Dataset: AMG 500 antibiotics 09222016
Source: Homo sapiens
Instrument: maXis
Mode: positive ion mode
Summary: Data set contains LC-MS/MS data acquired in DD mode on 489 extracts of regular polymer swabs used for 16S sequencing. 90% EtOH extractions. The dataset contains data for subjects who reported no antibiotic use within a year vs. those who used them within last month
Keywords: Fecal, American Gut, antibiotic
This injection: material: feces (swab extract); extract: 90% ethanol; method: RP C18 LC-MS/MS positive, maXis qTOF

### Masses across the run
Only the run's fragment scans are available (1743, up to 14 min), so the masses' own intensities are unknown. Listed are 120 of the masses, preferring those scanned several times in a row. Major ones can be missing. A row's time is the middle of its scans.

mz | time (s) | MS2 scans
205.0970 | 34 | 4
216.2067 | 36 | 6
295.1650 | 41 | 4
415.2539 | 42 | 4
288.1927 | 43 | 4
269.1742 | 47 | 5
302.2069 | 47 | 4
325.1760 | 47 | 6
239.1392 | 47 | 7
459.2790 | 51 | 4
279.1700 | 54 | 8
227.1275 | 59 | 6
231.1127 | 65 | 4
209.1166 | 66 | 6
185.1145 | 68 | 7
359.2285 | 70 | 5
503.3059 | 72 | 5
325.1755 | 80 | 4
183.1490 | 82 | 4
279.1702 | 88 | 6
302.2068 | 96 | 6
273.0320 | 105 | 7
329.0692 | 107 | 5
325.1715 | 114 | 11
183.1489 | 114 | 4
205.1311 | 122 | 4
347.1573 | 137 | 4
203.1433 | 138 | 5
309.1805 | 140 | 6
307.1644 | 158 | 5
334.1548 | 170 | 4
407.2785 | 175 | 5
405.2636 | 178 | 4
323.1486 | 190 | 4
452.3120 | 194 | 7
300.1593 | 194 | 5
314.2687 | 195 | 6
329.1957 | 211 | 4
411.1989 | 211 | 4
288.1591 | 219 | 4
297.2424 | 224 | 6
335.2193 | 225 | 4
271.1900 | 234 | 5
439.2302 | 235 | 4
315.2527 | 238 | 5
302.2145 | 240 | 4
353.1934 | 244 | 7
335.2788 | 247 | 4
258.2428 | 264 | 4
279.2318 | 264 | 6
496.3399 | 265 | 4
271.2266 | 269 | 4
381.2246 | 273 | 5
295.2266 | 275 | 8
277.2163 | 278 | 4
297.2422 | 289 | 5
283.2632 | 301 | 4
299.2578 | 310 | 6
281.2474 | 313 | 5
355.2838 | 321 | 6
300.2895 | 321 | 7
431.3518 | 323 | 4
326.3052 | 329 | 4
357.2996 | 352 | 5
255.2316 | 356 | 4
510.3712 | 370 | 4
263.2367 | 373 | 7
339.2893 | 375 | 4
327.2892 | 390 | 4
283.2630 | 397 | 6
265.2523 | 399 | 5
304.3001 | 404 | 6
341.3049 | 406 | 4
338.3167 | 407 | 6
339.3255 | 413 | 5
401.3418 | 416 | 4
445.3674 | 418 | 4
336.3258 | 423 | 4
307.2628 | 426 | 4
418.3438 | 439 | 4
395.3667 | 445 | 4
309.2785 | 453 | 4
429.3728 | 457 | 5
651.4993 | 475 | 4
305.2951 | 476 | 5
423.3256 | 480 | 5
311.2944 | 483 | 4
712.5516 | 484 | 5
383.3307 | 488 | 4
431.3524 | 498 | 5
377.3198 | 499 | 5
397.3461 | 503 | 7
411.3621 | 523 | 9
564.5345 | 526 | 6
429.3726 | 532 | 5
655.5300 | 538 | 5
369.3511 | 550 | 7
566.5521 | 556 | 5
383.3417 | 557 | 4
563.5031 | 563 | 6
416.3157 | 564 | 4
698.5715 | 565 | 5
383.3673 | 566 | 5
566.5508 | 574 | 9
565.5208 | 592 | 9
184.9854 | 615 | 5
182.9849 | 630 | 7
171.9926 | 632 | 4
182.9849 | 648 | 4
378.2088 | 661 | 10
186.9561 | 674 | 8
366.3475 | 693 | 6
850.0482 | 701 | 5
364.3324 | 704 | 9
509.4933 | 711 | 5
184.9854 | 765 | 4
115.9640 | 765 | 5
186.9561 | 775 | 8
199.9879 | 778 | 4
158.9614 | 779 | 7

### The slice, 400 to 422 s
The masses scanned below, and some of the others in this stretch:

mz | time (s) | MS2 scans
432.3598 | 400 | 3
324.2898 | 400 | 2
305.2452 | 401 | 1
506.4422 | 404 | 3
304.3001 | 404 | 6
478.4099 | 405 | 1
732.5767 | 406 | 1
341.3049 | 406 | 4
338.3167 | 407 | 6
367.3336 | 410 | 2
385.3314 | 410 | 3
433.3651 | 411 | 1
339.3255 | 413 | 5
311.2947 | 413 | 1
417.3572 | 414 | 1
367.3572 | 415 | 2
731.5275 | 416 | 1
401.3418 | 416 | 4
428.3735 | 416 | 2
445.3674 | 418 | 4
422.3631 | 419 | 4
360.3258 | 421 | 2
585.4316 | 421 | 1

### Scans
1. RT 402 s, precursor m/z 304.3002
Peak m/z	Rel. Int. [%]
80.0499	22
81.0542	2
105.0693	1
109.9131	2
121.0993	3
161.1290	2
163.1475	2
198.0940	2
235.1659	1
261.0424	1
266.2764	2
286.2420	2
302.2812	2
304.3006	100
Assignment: Ion formula probably C21H38N+. Confidence 0.89.
Assigned peaks:
  80.0499 C5H6N+
  105.0693 C8H9+
  163.1475 C12H19+
  304.3006 precursor

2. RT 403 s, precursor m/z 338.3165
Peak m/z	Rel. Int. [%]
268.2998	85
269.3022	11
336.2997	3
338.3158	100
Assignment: Formula candidates: C20H40N3O+ 0.65. The first would be C20H39N3O as [M+H]+.

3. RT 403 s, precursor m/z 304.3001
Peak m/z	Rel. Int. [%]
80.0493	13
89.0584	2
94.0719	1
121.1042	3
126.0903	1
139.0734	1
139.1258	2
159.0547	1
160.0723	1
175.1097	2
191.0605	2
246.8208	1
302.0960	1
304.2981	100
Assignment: Ion formula probably C21H38N+.

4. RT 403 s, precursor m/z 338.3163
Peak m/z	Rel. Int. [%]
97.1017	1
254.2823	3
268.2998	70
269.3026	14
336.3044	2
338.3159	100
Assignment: Formula candidates: C20H40N3O+ 0.31.

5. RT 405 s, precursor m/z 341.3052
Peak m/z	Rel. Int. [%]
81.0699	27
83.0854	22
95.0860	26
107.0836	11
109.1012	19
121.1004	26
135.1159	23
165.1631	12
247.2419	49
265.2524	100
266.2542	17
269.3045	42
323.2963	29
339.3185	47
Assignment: C21H41O3+; most likely C21H40O3 as [M+H]+. No structure assigned. Confidence 0.88. Likely class: Fatty Acyls.
Assigned peaks:
  81.0699 C6H9+
  83.0854 C6H11+
  95.0860 C7H11+
  109.1012 C8H13+
  121.1004 C9H13+
  135.1159 C10H15+
  165.1631 C12H21+
  247.2419 C18H31+
  265.2524 C18H33O+ loss of C3H8O2

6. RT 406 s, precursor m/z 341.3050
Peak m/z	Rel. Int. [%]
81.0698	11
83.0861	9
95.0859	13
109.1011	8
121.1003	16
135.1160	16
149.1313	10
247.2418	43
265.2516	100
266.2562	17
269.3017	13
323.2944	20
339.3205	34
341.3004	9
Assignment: C21H41O3+; most likely C21H40O3 as [M+H]+. No structure assigned. Confidence 0.90. Likely class: Fatty Acyls.
Assigned peaks:
  81.0698 C6H9+
  83.0861 C6H11+
  95.0859 C7H11+
  109.1011 C8H13+
  121.1003 C9H13+
  135.1160 C10H15+
  247.2418 C18H31+
  265.2516 C18H33O+ loss of C3H8O2
  323.2944 C21H39O2+ loss of H2O

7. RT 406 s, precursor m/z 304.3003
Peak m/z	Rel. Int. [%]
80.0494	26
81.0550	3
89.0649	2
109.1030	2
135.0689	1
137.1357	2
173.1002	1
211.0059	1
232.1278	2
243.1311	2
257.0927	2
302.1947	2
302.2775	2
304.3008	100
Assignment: Ion formula probably C21H38N+. This scan alone may not settle the call. Confidence 0.87.
Assigned peaks:
  80.0494 C5H6N+
  304.3008 precursor

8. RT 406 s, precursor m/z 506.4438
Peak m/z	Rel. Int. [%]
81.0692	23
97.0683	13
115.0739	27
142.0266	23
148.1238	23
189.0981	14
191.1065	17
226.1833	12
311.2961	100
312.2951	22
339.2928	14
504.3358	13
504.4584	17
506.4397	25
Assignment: Unknown.

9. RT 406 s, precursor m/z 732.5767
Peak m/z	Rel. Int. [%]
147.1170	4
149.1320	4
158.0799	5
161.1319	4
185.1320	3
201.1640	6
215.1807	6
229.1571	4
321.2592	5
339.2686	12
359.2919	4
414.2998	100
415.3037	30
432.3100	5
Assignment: C44H78NO7+; most likely C44H77NO7 as [M+H]+. No structure assigned. Confidence 0.87.
Assigned peaks:
  147.1170 C11H15+
  201.1640 C15H21+
  339.2686 C24H35O+
  414.2998 C26H40NO3+
  432.3100 C26H42NO4+
Chance of each structure for C44H77NO7 [M+H]+:
  0.17 CCCCCCC(O)CCCCCCCCCCC(=O)OC1CCC2(C)C(CCC3C2CC(O)C2(C)C(C(C)CCC(=O)NCC(=O)O)CCC32)C1 (in silico)
  0.04 CCCCCCCCCCCCCCCC(O)CC(=O)OC1CCC2(C)C(CCC3C2CC(O)C2(C)C(C(C)CCC(=O)NCC(=O)O)CCC32)C1 (in silico)
  0.79 something else

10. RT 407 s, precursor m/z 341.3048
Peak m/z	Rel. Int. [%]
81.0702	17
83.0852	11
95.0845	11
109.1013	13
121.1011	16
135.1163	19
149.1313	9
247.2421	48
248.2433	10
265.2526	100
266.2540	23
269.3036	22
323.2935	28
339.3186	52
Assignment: C21H41O3+; most likely C21H40O3 as [M+H]+. No structure assigned. Confidence 0.89.
Assigned peaks:
  81.0702 C6H9+
  83.0852 C6H11+
  109.1013 C8H13+
  121.1011 C9H13+
  135.1163 C10H15+
  247.2421 C18H31+
  265.2526 C18H33O+ loss of C3H8O2
  323.2935 C21H39O2+ loss of H2O

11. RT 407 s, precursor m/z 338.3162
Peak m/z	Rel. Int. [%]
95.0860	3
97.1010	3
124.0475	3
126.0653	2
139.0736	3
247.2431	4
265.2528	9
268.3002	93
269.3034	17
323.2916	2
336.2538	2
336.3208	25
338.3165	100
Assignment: Formula candidates: C20H40N3O+ 0.43.

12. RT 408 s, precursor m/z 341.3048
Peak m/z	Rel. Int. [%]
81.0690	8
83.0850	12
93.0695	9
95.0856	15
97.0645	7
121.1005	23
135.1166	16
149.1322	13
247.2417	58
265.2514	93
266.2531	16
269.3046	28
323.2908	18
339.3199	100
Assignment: C21H41O3+; most likely C21H40O3 as [M+H]+. No structure assigned.

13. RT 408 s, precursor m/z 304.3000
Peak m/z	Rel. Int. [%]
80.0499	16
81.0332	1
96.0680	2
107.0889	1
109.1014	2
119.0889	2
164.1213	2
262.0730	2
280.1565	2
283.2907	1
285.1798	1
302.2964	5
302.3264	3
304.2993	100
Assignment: Tentatively Cetylpyridinium, CCCCCCCCCCCCCCCC[n+]1ccccc1 or a related isomer (C21H38N, [M]+).

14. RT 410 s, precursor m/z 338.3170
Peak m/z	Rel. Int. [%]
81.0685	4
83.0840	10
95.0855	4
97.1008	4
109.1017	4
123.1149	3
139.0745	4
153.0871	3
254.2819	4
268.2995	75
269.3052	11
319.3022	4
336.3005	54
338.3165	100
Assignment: Formula candidates: C20H40N3O+ 0.14. By mass alone: 97.1008 C7H13+.

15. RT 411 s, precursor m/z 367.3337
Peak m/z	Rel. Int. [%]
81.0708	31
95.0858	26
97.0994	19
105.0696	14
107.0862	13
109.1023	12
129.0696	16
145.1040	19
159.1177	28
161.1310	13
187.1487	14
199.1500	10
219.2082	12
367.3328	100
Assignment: By mass alone: 129.0696 C10H9+, 105.0696 C8H9+, 95.0858 C7H11+.

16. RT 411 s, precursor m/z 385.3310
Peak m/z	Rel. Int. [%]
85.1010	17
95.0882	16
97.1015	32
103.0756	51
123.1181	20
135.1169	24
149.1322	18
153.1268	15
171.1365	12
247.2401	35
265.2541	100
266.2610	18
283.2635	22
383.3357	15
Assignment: The ion is C23H45O4+. Confidence 0.99.
Assigned peaks:
  85.1010 C6H13+
  97.1015 C7H13+
  103.0756 C5H11O2+
  135.1169 C10H15+
  149.1322 C11H17+
  153.1268 C10H17O+
  283.2635 C18H35O2+

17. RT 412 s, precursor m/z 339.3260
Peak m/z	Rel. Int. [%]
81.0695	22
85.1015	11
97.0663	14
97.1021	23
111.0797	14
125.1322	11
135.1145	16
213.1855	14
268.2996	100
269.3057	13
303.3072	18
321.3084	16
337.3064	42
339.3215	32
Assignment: Ion formula probably C22H43O2+.

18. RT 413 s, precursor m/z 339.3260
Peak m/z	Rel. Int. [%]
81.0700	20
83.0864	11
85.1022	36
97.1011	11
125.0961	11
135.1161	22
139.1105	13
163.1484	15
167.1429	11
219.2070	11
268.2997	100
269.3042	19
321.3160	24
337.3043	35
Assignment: Ion formula probably C22H43O2+. This scan alone may not settle the call.

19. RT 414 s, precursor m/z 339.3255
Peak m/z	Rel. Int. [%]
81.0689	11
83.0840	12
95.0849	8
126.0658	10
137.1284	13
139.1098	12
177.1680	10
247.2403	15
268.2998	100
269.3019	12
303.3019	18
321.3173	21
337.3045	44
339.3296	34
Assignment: Ion formula probably C22H43O2+.

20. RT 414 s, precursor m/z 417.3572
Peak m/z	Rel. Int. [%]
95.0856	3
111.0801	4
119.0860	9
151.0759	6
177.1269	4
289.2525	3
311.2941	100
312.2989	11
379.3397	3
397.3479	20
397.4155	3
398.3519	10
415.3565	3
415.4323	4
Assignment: C24H49O5+; most likely C24H48O5 as [M+H]+. No structure assigned. Confidence 0.94.
Assigned peaks:
  119.0860 C9H11+
  151.0759 C9H11O2+
  311.2941 C20H39O2+
Chance of each structure for C24H48O5 [M+H]+:
  0.49 2-[2-(2-hydroxyethoxy)ethoxy]ethyl octadecanoate, CCCCCCCCCCCCCCCCCC(=O)OCCOCCOCCO
  0.20 2-[2-(2-hydroxyethoxy)ethoxy]ethyl 16-methylheptadecanoate, CC(C)CCCCCCCCCCCCCCC(=O)OCCOCCOCCO
  0.31 something else

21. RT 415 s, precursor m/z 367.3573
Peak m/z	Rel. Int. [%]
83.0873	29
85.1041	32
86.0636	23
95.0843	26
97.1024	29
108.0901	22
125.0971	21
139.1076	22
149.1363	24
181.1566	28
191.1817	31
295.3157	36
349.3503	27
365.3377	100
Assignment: No confident match or formula.

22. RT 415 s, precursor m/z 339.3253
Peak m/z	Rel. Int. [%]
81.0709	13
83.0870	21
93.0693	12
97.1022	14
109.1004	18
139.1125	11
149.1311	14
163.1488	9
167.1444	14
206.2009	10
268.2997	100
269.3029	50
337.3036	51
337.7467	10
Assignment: Ion formula probably C22H43O2+.

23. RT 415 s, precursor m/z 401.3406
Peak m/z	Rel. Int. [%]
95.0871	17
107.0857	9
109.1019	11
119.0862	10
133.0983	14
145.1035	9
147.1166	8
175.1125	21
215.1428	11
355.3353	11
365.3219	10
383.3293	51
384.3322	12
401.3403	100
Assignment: The ion is C27H45O2+. Confidence 1.00.
Assigned peaks:
  107.0857 C8H11+
  109.1019 C8H13+
  119.0862 C9H11+
  147.1166 C11H15+
  175.1125 C12H15O+
  215.1428 C15H19O+
  355.3353 C26H43+ loss of CH2O2
  383.3293 C27H43O+ loss of H2O
  401.3403 precursor
Chance of each structure for C27H44O2 [M+H]+:
  0.26 7-Oxocholesterol, CC(C)CCCC(C)C1CCC2C3C(=O)C=C4CC(O)CCC4(C)C3CCC12C
  0.18 alfacalcidol, C=C1C(=CC=C2CCCC3(C)C2CCC3C(C)CCCC(C)C)CC(O)CC1O
  0.08 CC(C)CCCC(C)C1CCC2C3=C(C(=O)CC21C)C1(C)CCC(O)CC1CC3
  0.04 CC(C)CCCC(C)C1CCC2C3C(=O)C=C4CCCC(O)C4(C)C3CCC12C
  0.44 something else

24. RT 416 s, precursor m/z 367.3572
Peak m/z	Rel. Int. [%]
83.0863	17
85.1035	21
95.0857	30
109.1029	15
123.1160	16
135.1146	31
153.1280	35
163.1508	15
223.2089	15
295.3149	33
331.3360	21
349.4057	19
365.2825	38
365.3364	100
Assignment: Ion formula probably C24H47O2+. Much of the strong signal is not assigned to this ion.

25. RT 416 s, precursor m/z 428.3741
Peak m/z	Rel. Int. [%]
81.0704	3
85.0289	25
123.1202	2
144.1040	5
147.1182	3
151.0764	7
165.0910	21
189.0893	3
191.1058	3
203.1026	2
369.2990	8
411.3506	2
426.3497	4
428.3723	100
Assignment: Formula candidates: C25H50NO4+ 0.49. By mass alone: 165.0910 C10H13O2+, 85.0289 C4H5O2+, 81.0704 C6H9+.

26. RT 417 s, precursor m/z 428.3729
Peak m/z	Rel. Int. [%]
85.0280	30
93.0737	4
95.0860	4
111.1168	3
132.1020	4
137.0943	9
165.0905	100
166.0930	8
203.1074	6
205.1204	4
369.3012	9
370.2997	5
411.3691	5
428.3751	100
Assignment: Formula candidates: C25H50NO4+ 0.76. Assuming C25H50NO4+: fragments: 165.0905 C10H13O2+, 85.0280 C4H5O2+.

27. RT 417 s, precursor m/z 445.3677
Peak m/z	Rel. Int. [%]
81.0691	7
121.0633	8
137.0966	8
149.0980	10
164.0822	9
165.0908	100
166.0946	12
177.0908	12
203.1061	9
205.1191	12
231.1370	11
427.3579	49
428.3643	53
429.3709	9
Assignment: C29H49O3+; most likely C29H48O3 as [M+H]+. No structure assigned. Confidence 0.84. Likely class: Prenol lipids.
Assigned peaks:
  81.0691 C6H9+
  137.0966 C9H13O+
  165.0908 C10H13O2+
  177.0908 C11H13O2+
  203.1061 C13H15O2+
  231.1370 C15H19O2+
  427.3579 C29H47O2+ loss of H2O
  428.3643 C29H48O2+•
Chance of each structure for C29H48O3 [M+H]+:
  0.04 Cc1c(C)c2c(c(C)c1O)CC(=O)C(C)(CCCC(C)CCCC(C)CCCC(C)C)O2
  0.03 Cc1c(C)c2c(c(C)c1O)CCC(C)(CCCC(C)CCCC(C)CCCC(C)C=O)O2 (in silico)
  0.03 Cc1c(C)c2c(c(C)c1O)CCC(C)(CCCC(C)CCCC(C)CCCC1(C)CO1)O2 (in silico)
  0.90 something else

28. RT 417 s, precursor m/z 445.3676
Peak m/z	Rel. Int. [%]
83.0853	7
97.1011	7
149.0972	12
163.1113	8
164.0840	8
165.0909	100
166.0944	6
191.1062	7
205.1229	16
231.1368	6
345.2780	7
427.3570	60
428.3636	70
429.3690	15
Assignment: The ion is C29H49O3+. Confidence 1.00.
Assigned peaks:
  83.0853 C6H11+
  97.1011 C7H13+
  163.1113 C11H15O+
  165.0909 C10H13O2+
  191.1062 C12H15O2+
  205.1229 C13H17O2+
  345.2780 C23H37O2+
  427.3570 C29H47O2+ loss of H2O
  428.3636 C29H48O2+•

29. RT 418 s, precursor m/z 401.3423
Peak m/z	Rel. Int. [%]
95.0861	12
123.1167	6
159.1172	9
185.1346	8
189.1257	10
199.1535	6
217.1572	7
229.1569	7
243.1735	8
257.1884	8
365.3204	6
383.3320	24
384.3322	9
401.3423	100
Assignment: The ion is C27H45O2+.

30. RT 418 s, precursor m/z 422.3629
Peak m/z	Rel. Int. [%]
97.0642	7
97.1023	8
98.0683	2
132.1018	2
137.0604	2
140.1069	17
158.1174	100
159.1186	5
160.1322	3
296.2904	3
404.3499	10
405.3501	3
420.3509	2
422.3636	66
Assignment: C26H48NO3+; most likely C26H47NO3 as [M+H]+. No structure assigned. This scan alone may not settle the call. Confidence 0.75.
Assigned peaks:
  97.0642 C6H9O+
  140.1069 C8H14NO+
  158.1174 C8H16NO2+
  422.3636 precursor

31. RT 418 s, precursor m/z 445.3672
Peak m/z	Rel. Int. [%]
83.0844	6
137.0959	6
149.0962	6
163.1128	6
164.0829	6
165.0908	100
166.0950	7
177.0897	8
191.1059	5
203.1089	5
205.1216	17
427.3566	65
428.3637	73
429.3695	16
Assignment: The ion is C29H49O3+. Confidence 1.00.
Assigned peaks:
  137.0959 C9H13O+
  149.0962 C10H13O+
  165.0908 C10H13O2+
  191.1059 C12H15O2+
  205.1216 C13H17O2+
  427.3566 C29H47O2+ loss of H2O
  428.3637 C29H48O2+•

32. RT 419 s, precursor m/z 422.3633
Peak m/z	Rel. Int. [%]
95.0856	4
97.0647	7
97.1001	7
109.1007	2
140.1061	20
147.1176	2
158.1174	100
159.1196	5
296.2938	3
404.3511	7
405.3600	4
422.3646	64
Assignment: C26H48NO3+; most likely C26H47NO3 as [M+H]+. No structure assigned. Confidence 0.75.
Assigned peaks:
  97.0647 C6H9O+
  97.1001 C7H13+
  140.1061 C8H14NO+
  158.1174 C8H16NO2+
  404.3511 C26H46NO2+ loss of H2O
  422.3646 precursor

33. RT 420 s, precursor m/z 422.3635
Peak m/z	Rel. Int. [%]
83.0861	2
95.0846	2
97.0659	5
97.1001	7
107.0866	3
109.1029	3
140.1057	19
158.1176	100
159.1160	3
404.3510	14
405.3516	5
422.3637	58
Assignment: C26H48NO3+; most likely C26H47NO3 as [M+H]+. No structure assigned. This scan alone may not settle the call. Confidence 0.75.
Assigned peaks:
  97.1001 C7H13+
  158.1176 C8H16NO2+
  404.3510 C26H46NO2+ loss of H2O
  422.3637 precursor

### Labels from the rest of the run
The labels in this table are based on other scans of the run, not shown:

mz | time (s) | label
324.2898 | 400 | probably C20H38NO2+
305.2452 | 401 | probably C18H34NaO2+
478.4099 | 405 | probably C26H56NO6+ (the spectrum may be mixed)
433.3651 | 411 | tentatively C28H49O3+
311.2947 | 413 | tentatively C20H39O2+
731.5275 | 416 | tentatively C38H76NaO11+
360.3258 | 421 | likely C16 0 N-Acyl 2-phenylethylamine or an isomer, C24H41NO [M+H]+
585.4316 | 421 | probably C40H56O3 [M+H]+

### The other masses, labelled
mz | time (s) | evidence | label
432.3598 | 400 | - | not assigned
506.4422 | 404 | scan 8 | not assigned
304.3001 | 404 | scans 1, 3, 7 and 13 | tentatively Cetylpyridinium or an isomer, C21H38N [M]+, usually a lab contaminant
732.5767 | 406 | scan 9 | probably C44H77NO7 [M+H]+
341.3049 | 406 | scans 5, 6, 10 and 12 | probably C21H40O3 [M+H]+
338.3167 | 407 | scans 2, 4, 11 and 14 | not assigned
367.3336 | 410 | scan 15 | not assigned
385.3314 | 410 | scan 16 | C23H45O4+
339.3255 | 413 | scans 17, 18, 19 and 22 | tentatively C22H43O2+
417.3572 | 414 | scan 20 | probably C24H48O5 [M+H]+
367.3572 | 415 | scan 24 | tentatively C24H47O2+ (the spectrum may be mixed)
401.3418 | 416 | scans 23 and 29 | C27H45O2+
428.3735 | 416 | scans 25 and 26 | not assigned
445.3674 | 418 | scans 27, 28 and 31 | probably C29H48O3 [M+H]+
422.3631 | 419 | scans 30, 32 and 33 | probably C26H47NO3 [M+H]+